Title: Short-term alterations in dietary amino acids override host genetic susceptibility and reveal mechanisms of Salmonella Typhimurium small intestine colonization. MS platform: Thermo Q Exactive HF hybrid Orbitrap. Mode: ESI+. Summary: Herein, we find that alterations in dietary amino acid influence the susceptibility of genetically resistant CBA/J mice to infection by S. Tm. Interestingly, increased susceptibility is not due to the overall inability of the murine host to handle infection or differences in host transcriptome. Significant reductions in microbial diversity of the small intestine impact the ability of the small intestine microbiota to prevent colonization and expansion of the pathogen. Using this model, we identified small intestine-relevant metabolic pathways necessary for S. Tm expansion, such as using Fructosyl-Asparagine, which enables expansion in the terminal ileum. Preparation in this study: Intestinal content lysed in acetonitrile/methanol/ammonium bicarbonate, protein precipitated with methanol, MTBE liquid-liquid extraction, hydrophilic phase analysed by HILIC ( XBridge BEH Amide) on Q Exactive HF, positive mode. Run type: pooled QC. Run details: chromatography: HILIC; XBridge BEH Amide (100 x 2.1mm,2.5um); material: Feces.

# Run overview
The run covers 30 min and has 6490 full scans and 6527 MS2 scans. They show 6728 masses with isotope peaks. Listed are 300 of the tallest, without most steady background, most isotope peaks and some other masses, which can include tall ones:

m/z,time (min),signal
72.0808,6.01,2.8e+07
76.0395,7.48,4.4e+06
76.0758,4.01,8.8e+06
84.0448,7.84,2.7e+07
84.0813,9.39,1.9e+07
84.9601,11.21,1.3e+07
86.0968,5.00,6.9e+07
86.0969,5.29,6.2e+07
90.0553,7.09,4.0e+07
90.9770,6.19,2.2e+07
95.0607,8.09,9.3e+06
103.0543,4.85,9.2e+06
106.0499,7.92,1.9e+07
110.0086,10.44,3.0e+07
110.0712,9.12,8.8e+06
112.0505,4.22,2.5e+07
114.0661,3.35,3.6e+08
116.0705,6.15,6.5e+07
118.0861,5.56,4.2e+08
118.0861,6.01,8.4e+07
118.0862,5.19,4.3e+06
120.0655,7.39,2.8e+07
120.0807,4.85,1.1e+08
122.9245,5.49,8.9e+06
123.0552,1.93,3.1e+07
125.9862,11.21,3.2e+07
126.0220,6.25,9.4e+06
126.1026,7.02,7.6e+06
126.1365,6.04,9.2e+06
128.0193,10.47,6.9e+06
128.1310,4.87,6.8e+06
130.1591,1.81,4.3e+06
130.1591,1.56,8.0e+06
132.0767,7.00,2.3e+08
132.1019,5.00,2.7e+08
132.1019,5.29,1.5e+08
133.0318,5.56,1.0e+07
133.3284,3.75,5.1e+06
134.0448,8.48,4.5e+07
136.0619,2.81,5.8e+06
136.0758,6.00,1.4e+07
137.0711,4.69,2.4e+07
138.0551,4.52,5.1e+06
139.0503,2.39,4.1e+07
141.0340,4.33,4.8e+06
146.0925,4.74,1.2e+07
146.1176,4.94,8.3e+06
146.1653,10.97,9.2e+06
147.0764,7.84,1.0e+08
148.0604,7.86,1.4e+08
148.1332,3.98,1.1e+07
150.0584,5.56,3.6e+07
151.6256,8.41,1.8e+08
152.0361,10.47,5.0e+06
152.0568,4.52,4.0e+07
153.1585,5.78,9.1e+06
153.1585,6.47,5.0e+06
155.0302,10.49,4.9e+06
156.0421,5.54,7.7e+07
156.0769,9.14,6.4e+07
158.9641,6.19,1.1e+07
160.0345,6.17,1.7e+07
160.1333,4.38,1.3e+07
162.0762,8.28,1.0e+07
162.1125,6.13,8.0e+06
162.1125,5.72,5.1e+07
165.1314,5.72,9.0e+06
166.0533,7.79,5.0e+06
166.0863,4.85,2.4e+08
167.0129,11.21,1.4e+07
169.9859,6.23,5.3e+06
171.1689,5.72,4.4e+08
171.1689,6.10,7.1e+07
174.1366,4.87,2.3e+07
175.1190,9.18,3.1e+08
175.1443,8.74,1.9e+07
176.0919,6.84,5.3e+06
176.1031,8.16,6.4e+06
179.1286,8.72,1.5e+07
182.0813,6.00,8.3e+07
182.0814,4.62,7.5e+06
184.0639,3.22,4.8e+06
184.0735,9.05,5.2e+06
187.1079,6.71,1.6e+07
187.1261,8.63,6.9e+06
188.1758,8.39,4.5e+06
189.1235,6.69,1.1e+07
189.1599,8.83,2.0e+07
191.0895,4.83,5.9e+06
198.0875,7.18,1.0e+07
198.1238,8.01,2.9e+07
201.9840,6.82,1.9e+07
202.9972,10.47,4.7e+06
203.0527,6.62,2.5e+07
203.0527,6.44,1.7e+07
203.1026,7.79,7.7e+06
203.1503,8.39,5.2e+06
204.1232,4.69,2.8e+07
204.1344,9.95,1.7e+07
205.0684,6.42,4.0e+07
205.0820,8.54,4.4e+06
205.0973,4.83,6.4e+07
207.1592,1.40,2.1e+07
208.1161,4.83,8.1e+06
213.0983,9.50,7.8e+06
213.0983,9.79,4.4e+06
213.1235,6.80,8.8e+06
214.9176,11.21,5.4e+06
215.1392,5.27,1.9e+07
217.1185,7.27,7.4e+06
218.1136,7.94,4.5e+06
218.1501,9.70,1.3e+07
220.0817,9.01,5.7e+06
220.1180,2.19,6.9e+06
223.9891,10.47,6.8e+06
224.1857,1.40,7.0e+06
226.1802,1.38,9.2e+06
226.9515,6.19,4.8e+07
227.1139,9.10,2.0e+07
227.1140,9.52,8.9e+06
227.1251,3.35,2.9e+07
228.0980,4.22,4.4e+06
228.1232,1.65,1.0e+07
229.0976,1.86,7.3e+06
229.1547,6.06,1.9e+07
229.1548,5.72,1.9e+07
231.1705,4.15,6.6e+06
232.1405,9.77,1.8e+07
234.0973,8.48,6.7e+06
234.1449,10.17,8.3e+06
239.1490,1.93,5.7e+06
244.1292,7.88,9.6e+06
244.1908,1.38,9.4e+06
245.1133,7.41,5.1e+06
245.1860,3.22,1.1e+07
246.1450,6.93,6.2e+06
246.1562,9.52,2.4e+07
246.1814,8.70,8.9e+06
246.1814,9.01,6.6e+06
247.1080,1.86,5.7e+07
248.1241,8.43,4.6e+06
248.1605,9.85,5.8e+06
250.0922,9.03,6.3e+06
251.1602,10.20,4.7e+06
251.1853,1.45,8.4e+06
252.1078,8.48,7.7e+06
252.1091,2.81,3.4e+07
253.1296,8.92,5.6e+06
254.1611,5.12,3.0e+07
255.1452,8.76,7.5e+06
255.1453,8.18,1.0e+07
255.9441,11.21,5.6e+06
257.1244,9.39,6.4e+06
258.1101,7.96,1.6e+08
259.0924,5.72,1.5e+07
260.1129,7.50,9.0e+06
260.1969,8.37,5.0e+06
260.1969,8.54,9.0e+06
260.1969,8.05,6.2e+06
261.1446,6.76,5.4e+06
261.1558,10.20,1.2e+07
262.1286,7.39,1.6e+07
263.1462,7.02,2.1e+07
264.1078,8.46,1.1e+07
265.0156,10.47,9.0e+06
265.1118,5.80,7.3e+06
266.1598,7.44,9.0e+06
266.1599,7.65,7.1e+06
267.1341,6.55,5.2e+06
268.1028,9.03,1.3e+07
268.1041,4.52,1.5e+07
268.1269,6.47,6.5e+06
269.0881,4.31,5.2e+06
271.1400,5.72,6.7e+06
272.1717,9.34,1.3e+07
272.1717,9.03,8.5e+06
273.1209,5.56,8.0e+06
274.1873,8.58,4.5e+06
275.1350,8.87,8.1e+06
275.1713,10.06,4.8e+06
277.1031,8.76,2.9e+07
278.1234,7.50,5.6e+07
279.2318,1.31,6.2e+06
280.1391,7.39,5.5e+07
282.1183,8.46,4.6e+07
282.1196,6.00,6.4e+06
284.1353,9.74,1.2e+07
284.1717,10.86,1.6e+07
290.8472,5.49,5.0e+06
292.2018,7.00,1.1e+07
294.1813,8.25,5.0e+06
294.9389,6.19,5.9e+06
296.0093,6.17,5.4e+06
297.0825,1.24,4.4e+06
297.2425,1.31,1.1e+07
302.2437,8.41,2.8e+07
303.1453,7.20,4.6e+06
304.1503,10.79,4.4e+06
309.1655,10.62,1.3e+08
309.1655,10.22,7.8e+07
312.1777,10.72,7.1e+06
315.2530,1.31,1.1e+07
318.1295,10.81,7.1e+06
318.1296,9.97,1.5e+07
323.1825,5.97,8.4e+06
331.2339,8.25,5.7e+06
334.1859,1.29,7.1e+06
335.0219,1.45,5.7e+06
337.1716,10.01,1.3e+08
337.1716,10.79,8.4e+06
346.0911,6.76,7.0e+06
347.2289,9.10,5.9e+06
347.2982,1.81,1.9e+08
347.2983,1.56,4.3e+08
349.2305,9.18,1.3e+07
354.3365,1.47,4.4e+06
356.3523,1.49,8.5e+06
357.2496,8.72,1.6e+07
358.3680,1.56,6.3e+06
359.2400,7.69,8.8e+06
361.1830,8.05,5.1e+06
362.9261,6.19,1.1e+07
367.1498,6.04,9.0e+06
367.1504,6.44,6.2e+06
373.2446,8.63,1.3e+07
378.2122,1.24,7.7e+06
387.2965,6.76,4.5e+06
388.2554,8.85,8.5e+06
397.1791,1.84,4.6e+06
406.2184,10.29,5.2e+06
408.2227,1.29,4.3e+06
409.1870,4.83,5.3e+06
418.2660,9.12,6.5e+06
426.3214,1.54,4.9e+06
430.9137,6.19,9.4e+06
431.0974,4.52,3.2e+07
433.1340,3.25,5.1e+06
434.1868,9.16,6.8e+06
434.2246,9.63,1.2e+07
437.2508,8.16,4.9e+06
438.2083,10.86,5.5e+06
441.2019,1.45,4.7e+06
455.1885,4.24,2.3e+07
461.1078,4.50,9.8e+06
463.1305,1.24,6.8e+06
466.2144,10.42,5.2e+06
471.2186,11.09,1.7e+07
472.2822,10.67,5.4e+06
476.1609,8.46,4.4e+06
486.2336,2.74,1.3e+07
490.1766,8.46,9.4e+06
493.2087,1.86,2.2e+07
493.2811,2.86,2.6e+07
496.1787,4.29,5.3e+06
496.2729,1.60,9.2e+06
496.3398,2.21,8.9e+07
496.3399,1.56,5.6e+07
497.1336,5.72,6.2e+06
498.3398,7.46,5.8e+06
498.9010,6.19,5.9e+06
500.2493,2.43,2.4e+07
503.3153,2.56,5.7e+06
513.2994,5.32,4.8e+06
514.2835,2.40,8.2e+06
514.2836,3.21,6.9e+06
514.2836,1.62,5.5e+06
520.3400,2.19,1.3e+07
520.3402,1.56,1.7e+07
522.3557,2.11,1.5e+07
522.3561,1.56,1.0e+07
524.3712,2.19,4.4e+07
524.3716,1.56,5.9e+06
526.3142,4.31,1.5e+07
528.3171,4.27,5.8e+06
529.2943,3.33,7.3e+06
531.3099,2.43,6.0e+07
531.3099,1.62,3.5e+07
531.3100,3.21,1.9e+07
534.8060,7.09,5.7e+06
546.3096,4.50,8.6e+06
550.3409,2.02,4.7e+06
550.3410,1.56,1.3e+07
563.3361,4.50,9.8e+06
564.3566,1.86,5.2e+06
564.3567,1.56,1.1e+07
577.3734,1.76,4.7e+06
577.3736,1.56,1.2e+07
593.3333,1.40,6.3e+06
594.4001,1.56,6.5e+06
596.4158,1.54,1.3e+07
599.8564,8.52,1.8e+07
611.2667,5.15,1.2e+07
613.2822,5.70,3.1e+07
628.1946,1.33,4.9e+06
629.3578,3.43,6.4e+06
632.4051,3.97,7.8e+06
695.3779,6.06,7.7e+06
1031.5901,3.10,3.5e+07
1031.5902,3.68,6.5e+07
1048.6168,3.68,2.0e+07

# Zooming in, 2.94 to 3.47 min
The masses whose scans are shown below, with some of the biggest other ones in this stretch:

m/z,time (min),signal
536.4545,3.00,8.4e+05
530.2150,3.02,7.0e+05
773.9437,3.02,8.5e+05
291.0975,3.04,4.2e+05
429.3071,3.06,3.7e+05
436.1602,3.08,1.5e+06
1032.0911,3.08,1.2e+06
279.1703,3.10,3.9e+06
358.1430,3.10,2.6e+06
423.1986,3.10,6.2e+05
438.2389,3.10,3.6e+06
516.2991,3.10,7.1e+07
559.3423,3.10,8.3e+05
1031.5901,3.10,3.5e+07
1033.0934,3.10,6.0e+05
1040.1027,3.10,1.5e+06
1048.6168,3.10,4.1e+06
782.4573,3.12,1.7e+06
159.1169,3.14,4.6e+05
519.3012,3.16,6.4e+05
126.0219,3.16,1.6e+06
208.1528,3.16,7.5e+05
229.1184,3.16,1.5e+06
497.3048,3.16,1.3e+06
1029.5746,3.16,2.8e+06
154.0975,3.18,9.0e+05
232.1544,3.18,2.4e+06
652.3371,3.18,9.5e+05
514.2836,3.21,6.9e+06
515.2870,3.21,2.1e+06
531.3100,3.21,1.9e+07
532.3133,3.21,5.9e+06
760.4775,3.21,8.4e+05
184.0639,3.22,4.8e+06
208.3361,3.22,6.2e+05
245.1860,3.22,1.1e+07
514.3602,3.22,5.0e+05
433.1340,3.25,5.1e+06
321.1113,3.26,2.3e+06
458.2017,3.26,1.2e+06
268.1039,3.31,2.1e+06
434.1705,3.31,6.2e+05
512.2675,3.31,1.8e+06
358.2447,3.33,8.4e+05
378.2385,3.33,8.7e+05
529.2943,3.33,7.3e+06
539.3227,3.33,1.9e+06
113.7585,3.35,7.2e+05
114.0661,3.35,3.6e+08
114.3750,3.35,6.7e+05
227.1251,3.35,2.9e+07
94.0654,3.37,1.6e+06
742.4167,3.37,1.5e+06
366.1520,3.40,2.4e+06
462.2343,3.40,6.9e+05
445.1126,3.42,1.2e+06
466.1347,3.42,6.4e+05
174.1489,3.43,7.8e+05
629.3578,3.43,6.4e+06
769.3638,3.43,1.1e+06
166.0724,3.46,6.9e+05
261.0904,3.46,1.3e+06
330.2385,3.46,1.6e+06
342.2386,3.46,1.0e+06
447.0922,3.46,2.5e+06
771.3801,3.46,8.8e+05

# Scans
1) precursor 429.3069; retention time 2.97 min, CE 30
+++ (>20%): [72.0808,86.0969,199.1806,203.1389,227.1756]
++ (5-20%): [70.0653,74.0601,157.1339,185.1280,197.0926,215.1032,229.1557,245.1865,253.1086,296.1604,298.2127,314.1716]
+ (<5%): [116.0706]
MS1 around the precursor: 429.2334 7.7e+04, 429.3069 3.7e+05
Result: Likely formula C21H40N4O5 ([M+H]+, ion C21H41N4O5+). Likely class: Polypeptides.
Peak assignments:
- 314.1716 C14H24N3O5+
- 298.2127 C15H28N3O3+
- 245.1865 C12H25N2O3+
- 229.1557 C11H21N2O3+
- 227.1756 C12H23N2O2+
- 215.1032 C9H15N2O4+
- 203.1389 C9H19N2O3+
- 199.1806 C11H23N2O+
- 197.0926 C9H13N2O3+
- 185.1280 C9H17N2O2+
- 157.1339 C8H17N2O+
- 116.0706 C5H10NO2+
- 86.0969 C5H12N+
- 74.0601 C3H8NO+
- 72.0808 C4H10N+
- 70.0653 C4H8N+

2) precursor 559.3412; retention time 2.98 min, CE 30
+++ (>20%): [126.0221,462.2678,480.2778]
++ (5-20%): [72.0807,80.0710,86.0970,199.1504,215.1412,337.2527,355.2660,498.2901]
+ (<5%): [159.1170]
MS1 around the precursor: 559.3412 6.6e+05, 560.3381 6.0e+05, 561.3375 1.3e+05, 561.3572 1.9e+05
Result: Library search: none. Tentative formulas, best first: C28H51N2O7S+ 0.16. Fragments with one fitting formula: 86.0970 C5H12N+, 72.0807 C4H10N+.

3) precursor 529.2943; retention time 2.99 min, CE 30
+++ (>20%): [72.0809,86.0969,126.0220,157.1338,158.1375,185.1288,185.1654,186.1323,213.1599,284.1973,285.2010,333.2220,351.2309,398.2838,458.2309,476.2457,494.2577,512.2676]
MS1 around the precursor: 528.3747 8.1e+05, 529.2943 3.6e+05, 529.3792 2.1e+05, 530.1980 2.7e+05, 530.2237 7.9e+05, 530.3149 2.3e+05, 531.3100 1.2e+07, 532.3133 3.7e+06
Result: Best ion formula, uncertain: C26H45N2O7S+.
Peak assignments:
- 512.2676 C26H42NO7S+ (NH3 lost)
- 494.2577 C26H40NO6S+ (H2O + NH3 lost)
- 476.2457 C26H38NO5S+ (2 H2O + NH3 lost)
- 351.2309 C16H35N2O4S+
- 333.2220 C24H29O+
- 213.1599 C11H21N2O2+
- 185.1654 C10H21N2O+
- 185.1288 C9H17N2O2+
- 157.1338 C8H17N2O+
- 126.0220 C2H8NO3S+
- 86.0969 C5H12N+
- 72.0809 C4H10N+

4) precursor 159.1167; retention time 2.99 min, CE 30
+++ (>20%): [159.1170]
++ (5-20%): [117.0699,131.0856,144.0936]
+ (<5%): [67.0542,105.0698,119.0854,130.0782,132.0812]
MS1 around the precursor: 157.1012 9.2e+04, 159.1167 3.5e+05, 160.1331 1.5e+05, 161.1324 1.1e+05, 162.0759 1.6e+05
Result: Ion formula C12H15+; adduct and structure open. Possibly formed in the source.
Peak assignments:
- 159.1170 C12H15+ (precursor)
- 144.0936 C11H12+•
- 131.0856 C10H11+ (C2H4 lost)
- 119.0854 C9H11+ (C3H4 lost)
- 117.0699 C9H9+ (C3H6 lost)
- 105.0698 C8H9+ (C4H6 lost)
- 67.0542 C5H7+ (C7H8 lost)

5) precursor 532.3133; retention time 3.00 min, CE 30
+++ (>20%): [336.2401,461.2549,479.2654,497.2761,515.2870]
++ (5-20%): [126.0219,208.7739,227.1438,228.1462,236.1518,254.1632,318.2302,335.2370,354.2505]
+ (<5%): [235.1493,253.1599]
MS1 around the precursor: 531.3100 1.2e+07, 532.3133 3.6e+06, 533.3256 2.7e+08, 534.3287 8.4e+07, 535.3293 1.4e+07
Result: Ion formula C26H47N2O7S+; adduct and structure open. What was isolated is the M+1 isotope of that ion.

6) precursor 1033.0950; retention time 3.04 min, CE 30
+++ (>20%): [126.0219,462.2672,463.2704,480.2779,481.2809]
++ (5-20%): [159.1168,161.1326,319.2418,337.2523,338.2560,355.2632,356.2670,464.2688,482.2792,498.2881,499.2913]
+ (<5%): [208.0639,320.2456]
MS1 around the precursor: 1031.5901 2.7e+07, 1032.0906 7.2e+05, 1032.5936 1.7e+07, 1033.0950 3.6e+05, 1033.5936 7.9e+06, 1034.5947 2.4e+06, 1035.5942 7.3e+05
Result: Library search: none. No formula scored well. Fragments with one fitting formula: 161.1326 C12H17+, 159.1168 C12H15+. The spectrum may be mixed.

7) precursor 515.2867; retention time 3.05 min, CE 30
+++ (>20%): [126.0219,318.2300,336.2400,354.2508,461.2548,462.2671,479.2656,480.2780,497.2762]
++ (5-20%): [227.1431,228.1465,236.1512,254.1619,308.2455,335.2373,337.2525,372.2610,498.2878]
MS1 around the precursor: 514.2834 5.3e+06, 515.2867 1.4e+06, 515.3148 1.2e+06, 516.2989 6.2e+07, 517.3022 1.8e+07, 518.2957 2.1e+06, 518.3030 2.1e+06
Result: Ion formula C26H44NO7S+; adduct and structure open. What was isolated is the M+1 isotope of that ion.

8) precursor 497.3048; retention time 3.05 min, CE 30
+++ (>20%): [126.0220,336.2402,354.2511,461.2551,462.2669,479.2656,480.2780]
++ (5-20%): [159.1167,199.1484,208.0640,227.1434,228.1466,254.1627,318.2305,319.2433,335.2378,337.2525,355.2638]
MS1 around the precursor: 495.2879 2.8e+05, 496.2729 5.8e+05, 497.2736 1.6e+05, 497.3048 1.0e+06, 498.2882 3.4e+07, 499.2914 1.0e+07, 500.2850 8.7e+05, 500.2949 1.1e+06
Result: Best ion formula, uncertain: C26H45N2O5S+.
Possible structures for C26H41NO5S [M+NH4]+ (probability):
- CC(CCC(=O)NCCS(=O)(=O)O)C1CCC2C3C=CC4CC(=O)CCC4(C)C3CCC12C (in silico), p=0.06
- CC(CCC(=O)NCCS(=O)(=O)O)C1CCC2C3C(=O)CC4CC=CCC4(C)C3CCC12C (in silico), p=0.05
- something else, p=0.89
Peak assignments:
- 480.2780 C26H42NO5S+ (NH3 lost)
- 462.2669 C26H40NO4S+ (H2O + NH3 lost)
- 355.2638 C24H35O2+
- 354.2511 C19H34N2O4+•
- 336.2402 C19H32N2O3+•
- 335.2378 C24H31O+
- 319.2433 C24H31+
- 318.2305 C19H30N2O2+•
- 227.1434 C16H19O+
- 208.0640 C7H14NO4S+
- 199.1484 C15H19+
- 159.1167 C12H15+
- 126.0220 C2H8NO3S+

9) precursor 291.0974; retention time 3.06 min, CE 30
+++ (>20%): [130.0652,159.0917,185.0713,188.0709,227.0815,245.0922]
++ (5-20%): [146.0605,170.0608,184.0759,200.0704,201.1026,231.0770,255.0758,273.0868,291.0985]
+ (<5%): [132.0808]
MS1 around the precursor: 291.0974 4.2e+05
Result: Tentatively Malonyltryptophan, O=C(O)CC(=O)NC(Cc1c[nH]c2ccccc12)C(=O)O (C14H14N2O5, [M+H]+).
Possible structures for C14H14N2O5 [M+H]+ (probability):
- Malonyltryptophan, O=C(O)CC(=O)NC(Cc1c[nH]c2ccccc12)C(=O)O, p=0.68
- something else, p=0.32
Peak assignments:
- 291.0985 C14H15N2O5+ (precursor)
- 273.0868 C14H13N2O4+ (H2O lost)
- 255.0758 C14H11N2O3+ (2 H2O lost)
- 245.0922 C13H13N2O3+ (CH2O2 lost)
- 231.0770 C12H11N2O3+ (C2H4O2 lost)
- 227.0815 C13H11N2O2+ (CH2O2 + H2O lost)
- 201.1026 C12H13N2O+ (C2H2O4 lost)
- 200.0704 C12H10NO2+ (C2H5NO3 lost)
- 188.0709 C11H10NO2+
- 185.0713 C11H9N2O+
- 184.0759 C12H10NO+
- 170.0608 C11H8NO+
- 159.0917 C10H11N2+
- 146.0605 C9H8NO+
- 132.0808 C9H10N+
- 130.0652 C9H8N+

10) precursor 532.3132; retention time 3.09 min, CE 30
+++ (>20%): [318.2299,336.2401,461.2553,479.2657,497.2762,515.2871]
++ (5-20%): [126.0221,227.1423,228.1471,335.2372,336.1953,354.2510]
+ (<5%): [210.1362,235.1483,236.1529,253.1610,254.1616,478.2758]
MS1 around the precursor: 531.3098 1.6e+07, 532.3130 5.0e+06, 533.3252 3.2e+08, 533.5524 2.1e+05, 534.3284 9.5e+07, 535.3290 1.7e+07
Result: Ion formula C26H47N2O7S+; adduct and structure open. What was isolated is the M+1 isotope of that ion.

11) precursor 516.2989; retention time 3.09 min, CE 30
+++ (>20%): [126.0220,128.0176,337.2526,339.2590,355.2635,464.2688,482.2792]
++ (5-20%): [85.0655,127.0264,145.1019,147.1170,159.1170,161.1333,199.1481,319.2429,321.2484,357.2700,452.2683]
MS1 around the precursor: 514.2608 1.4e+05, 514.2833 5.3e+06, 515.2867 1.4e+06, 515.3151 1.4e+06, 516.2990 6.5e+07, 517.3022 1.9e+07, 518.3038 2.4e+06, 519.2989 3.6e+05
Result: Ion formula C26H46NO7S+; adduct and structure open.
Peak assignments:
- 464.2688 C22H42NO7S+ (C4H4 lost)
- 452.2683 C21H42NO7S+ (C5H4 lost)
- 355.2635 C24H35O2+
- 337.2526 C24H33O+
- 319.2429 C24H31+
- 199.1481 C15H19+
- 161.1333 C12H17+
- 159.1170 C12H15+
- 147.1170 C11H15+
- 145.1019 C11H13+
- 126.0220 C2H8NO3S+
- 85.0655 C5H9O+

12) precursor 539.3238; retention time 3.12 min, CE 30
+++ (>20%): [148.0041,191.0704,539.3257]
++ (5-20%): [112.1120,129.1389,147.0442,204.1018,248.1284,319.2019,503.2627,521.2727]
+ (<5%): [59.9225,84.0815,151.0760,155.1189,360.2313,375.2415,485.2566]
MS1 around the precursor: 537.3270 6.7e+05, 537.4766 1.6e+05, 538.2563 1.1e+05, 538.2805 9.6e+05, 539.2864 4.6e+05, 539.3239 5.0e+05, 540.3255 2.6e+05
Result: Likely formula C30H42N4O5 ([M+H]+, ion C30H43N4O5+).
Possible structures for C30H42N4O5 [M+H]+ (probability):
- COc1ccc(C=CC(=O)N2CCCCNCCCNC(c3ccc(O)cc3)CC(=O)NCCC2)cc1OC (in silico), p=0.10
- something else, p=0.90
Peak assignments:
- 539.3257 C30H43N4O5+ (precursor)
- 375.2415 C22H33NO4+•
- 360.2313 C23H28N4+•
- 319.2019 C18H27N2O3+
- 248.1284 C14H18NO3+
- 204.1018 C12H14NO2+
- 191.0704 C11H11O3+
- 155.1189 C8H15N2O+
- 151.0760 C9H11O2+
- 147.0442 C9H7O2+
- 129.1389 C7H17N2+
- 112.1120 C7H14N+
- 84.0815 C5H10N+

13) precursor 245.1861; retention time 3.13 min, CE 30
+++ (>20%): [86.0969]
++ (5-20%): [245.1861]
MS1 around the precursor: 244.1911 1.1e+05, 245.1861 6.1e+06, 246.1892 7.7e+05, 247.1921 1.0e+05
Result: Tentatively Leucylleucine, CC(C)CC(N)C(=O)NC(CC(C)C)C(=O)O or a related isomer (C12H24N2O3, [M+H]+).
Peak assignments:
- 245.1861 C12H25N2O3+ (precursor)
- 86.0969 C5H12N+

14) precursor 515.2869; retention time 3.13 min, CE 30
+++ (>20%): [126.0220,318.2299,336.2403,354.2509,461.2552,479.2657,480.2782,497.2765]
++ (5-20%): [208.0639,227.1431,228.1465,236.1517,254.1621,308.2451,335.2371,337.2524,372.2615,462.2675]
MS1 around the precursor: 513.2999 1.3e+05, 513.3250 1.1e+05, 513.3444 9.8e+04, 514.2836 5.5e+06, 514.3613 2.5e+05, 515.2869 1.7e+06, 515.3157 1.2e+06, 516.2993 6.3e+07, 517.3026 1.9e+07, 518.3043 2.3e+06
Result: Best ion formula, uncertain: C26H44NO7S+. What was isolated is the M+1 isotope of that ion.

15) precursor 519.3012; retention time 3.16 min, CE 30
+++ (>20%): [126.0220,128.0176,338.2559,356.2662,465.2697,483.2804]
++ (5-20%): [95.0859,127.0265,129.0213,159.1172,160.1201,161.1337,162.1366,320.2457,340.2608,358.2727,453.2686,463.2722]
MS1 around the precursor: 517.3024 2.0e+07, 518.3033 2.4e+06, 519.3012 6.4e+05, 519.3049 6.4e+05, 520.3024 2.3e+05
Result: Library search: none. No formula scored well. Losses from the precursor: 2 H2O to 483.2804, 3 H2O to 465.2697. Fragments with one fitting formula: 159.1172 C12H15+, 95.0859 C7H11+.

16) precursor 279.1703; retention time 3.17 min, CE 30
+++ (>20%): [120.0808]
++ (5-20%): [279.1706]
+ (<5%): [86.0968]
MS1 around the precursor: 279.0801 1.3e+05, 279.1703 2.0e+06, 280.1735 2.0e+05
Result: Tentatively H-Phe-Leu-OH, CC(C)CC(NC(=O)C(N)Cc1ccccc1)C(=O)O or a related isomer (C15H22N2O3, [M+H]+). Likely class: Carboxylic acids and derivatives.
Peak assignments:
- 279.1706 C15H23N2O3+ (precursor)
- 120.0808 C8H10N+
- 86.0968 C5H12N+

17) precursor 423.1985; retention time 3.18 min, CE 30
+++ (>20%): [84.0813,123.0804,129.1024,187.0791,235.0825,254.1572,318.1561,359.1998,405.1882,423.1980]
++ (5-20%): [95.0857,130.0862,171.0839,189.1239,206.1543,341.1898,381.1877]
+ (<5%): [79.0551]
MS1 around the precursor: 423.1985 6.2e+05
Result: Likely formula C18H34N2O5S2 ([M+H]+, ion C18H35N2O5S2+).
Peak assignments:
- 423.1980 C18H35N2O5S2+ (precursor)
- 405.1882 C18H33N2O4S2+ (H2O lost)
- 381.1877 C16H33N2O4S2+ (C2H2O lost)
- 359.1998 C17H31N2O4S+ (CH4OS lost)
- 341.1898 C17H29N2O3S+
- 318.1561 C15H28NO2S2+
- 254.1572 C14H24NOS+
- 235.0825 C10H19O2S2+
- 206.1543 C13H20NO+
- 189.1239 C8H17N2O3+
- 187.0791 C9H15O2S+
- 171.0839 C9H15OS+
- 130.0862 C6H12NO2+
- 129.1024 C6H13N2O+
- 123.0804 C8H11O+
- 95.0857 C7H11+
- 84.0813 C5H10N+
- 79.0551 C6H7+

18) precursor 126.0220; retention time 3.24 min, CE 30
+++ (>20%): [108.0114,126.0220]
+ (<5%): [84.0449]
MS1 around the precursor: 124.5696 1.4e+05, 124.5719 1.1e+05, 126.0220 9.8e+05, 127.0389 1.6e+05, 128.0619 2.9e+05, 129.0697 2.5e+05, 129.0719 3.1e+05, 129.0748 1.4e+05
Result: Comes out with scan 8, which has this ion among its fragments, so it may be a piece broken off in the ion source. From this scan alone: Tentatively Taurine, NCCS(=O)(=O)O (C2H7NO3S, [M+H]+). This scan alone may not settle the call.
Possible structures for C2H7NO3S [M+H]+ (probability):
- Taurine, NCCS(=O)(=O)O, p=0.59
- something else, p=0.41
Peak assignments:
- 126.0220 C2H8NO3S+ (precursor)
- 108.0114 C2H6NO2S+ (H2O lost)

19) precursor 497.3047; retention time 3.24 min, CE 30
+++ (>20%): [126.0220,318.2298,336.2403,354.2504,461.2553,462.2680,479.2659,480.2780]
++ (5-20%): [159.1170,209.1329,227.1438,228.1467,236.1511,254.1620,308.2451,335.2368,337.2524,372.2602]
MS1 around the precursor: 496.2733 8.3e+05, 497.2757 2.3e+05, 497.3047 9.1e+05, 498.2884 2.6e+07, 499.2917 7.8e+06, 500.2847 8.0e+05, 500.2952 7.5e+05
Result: Best ion formula, uncertain: C26H45N2O5S+.
Possible structures for C26H41NO5S [M+NH4]+ (probability):
- CC(CCC(=O)NCCS(=O)(=O)O)C1CCC2C3C=CC4CC(=O)CCC4(C)C3CCC12C (in silico), p=0.06
- CC(CCC(=O)NCCS(=O)(=O)O)C1CCC2C3C(=O)CC4CC=CCC4(C)C3CCC12C (in silico), p=0.05
- something else, p=0.89
Peak assignments:
- 480.2780 C26H42NO5S+ (NH3 lost)
- 462.2680 C26H40NO4S+ (H2O + NH3 lost)
- 336.2403 C19H32N2O3+•
- 318.2298 C19H30N2O2+•
- 236.1511 C13H20N2O2+•
- 227.1438 C16H19O+
- 159.1170 C12H15+
- 126.0220 C2H8NO3S+

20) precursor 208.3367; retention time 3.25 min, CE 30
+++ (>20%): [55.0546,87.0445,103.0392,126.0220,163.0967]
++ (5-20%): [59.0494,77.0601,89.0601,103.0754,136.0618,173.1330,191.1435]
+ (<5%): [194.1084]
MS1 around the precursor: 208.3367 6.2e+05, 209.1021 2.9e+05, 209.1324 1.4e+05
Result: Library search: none. No formula scored well.

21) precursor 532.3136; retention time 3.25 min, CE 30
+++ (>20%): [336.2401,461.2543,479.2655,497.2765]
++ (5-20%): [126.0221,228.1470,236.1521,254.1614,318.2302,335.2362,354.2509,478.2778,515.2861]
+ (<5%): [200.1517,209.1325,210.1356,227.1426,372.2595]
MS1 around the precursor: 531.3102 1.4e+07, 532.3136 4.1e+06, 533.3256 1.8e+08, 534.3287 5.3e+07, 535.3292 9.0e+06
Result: Ion formula C26H47N2O7S+; adduct and structure open. What was isolated is the M+1 isotope of that ion.

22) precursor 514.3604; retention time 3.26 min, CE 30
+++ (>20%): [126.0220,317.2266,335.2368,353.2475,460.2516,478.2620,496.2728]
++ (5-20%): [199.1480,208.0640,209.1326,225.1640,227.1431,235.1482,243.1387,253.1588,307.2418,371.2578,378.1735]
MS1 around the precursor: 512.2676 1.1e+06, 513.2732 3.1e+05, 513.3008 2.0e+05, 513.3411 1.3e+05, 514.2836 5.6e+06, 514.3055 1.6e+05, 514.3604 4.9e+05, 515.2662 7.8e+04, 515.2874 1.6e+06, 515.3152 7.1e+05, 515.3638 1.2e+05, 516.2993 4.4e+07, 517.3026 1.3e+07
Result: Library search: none. No formula scored well. The spectrum may be mixed.

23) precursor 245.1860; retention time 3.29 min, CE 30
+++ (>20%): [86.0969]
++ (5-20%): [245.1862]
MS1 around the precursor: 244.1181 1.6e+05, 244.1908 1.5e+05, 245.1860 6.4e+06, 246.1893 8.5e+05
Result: Likely formula C12H24N2O3 ([M+H]+, ion C12H25N2O3+). Likely class: Carboxylic acids and derivatives.
Possible structures for C12H24N2O3 [M+H]+ (probability):
- Isoleucylisoleucine, CCC(C)C(N)C(=O)NC(C(=O)O)C(C)CC, p=0.06
- Leucylleucine, CC(C)CC(N)C(=O)NC(CC(C)C)C(=O)O, p=0.05
- H-Leu-Ile-OH, CCC(C)C(NC(=O)C(N)CC(C)C)C(=O)O, p=0.05
- H-Ile-Leu-OH, CCC(C)C(N)C(=O)NC(CC(C)C)C(=O)O, p=0.04
- something else, p=0.80
Peak assignments:
- 245.1862 C12H25N2O3+ (precursor)
- 86.0969 C5H12N+

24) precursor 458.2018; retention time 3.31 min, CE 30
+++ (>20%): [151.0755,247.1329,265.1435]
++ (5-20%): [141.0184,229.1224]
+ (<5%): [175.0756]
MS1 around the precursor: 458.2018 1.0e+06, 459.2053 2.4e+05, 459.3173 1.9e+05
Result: Likely formula C21H28O10 ([M+NH4]+, ion C21H32NO10+). Likely class: Organooxygen compounds.
Possible structures for C21H28O10 [M+NH4]+ (probability):
- gamma-CEHC glucuronide, Cc1c(OC2OC(C(=O)O)C(O)C(O)C2O)cc2c(c1C)OC(C)(CCC(=O)O)CC2, p=0.45
- something else, p=0.55
Peak assignments:
- 265.1435 C15H21O4+
- 247.1329 C15H19O3+
- 229.1224 C15H17O2+
- 175.0756 C11H11O2+
- 151.0755 C9H11O2+
- 141.0184 C6H5O4+

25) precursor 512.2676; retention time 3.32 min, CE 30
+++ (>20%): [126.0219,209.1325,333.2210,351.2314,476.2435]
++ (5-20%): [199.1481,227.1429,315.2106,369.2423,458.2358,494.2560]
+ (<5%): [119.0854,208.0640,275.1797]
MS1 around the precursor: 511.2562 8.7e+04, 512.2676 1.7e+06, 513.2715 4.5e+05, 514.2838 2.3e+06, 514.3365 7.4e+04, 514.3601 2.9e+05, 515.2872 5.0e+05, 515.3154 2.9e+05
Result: Ion formula C26H42NO7S+; adduct and structure open.
Peak assignments:
- 458.2358 C26H36NO4S+ (3 H2O lost)
- 369.2423 C24H33O3+
- 351.2314 C24H31O2+
- 333.2210 C24H29O+
- 315.2106 C24H27+
- 275.1797 C21H23+
- 227.1429 C16H19O+
- 209.1325 C16H17+
- 208.0640 C7H14NO4S+
- 199.1481 C15H19+
- 126.0219 C2H8NO3S+
- 119.0854 C9H11+

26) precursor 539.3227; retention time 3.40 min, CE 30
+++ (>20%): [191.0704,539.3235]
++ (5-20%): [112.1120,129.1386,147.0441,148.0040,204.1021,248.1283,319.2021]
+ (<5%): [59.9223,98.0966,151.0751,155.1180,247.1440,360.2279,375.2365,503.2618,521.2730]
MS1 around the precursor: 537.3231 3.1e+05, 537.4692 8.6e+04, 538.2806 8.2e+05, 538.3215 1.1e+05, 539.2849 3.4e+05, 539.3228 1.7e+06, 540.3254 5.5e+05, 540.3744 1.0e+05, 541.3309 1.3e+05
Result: Likely formula C30H42N4O5 ([M+H]+, ion C30H43N4O5+).
Possible structures for C30H42N4O5 [M+H]+ (probability):
- COc1ccc(C=CC(=O)N2CCCCNCCCNC(c3ccc(O)cc3)CC(=O)NCCC2)cc1OC (in silico), p=0.10
- something else, p=0.90
Peak assignments:
- 539.3235 C30H43N4O5+ (precursor)
- 360.2279 C20H30N3O3+
- 319.2021 C18H27N2O3+
- 248.1283 C14H18NO3+
- 247.1440 C14H19N2O2+
- 204.1021 C12H14NO2+
- 191.0704 C11H11O3+
- 155.1180 C8H15N2O+
- 151.0751 C9H11O2+
- 147.0441 C9H7O2+
- 129.1386 C7H17N2+
- 112.1120 C7H14N+
- 98.0966 C6H12N+

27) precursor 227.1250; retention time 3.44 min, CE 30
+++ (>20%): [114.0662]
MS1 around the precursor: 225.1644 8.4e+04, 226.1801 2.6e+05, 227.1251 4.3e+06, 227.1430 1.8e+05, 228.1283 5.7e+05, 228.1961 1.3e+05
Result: Ion formula C8H15N6O2+; adduct and structure open.
Peak assignments:
- 114.0662 C4H8N3O+

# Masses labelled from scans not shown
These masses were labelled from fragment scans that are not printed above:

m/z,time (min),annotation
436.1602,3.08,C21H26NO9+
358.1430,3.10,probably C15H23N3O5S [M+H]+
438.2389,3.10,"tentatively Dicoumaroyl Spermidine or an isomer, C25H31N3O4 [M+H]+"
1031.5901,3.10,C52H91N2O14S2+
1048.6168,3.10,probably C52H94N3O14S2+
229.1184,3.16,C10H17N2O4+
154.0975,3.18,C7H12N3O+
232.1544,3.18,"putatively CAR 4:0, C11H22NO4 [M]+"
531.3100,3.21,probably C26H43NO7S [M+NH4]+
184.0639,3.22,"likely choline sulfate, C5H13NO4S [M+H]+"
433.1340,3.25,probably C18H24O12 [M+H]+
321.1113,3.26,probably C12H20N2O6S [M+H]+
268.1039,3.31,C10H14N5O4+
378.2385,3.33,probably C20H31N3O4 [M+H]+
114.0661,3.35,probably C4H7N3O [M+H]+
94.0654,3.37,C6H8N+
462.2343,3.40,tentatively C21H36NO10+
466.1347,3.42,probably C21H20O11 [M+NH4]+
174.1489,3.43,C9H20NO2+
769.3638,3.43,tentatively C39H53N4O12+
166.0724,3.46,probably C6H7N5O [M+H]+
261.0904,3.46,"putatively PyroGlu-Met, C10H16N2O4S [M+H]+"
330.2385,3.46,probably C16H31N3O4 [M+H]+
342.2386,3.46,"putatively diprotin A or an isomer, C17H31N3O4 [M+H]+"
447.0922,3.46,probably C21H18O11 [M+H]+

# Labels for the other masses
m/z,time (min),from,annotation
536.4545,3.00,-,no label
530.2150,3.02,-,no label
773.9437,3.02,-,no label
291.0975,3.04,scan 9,"tentatively Malonyltryptophan, C14H14N2O5 [M+H]+"
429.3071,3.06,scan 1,probably C21H40N4O5 [M+H]+
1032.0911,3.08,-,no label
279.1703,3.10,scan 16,"tentatively H-Phe-Leu-OH or an isomer, C15H22N2O3 [M+H]+"
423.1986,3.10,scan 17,probably C18H34N2O5S2 [M+H]+
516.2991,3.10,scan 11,C26H46NO7S+
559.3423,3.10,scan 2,no label
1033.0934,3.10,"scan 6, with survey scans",probably an isotope peak of 1032.0911
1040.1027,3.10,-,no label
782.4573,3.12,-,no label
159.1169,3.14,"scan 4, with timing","C12H15+, probably an in-source fragment of the molecule that gives 516.2991 (C26H46NO7S+)"
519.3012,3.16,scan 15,no label
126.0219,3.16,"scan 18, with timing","tentatively Taurine, C2H7NO3S [M+H]+, though it may just be an in-source fragment of the molecule that gives 516.2991 (C26H46NO7S+)"
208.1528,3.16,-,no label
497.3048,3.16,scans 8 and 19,tentatively C26H45N2O5S+
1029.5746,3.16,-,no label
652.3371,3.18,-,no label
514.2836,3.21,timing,probably [M+H]+ of the molecule that gives 531.3100 (C26H43NO7S)
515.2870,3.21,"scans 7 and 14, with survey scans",probably an isotope peak of 514.2836
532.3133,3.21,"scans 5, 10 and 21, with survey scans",probably an isotope peak of 531.3100
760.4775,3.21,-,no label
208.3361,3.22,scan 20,no label
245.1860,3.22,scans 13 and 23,"tentatively Leucylleucine or an isomer, C12H24N2O3 [M+H]+"
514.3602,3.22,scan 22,no label
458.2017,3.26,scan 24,probably C21H28O10 [M+NH4]+
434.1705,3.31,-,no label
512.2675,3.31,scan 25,C26H42NO7S+
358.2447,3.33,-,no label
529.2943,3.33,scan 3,tentatively C26H45N2O7S+
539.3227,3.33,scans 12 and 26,probably C30H42N4O5 [M+H]+
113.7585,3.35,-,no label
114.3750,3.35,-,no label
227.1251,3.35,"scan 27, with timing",probably [2M+H]+ of the molecule that gives 114.0661 (C4H7N3O)
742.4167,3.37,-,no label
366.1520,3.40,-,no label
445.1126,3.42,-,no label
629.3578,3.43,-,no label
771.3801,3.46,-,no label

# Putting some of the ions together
- At 3.21 min, 2 masses probably come from one molecule, C26H43NO7S: 531.3100 [M+NH4]+ and 514.2836 [M+H]+.
- At 3.35 min, 2 masses probably come from one molecule, C4H7N3O: 114.0661 [M+H]+ and 227.1251 [2M+H]+.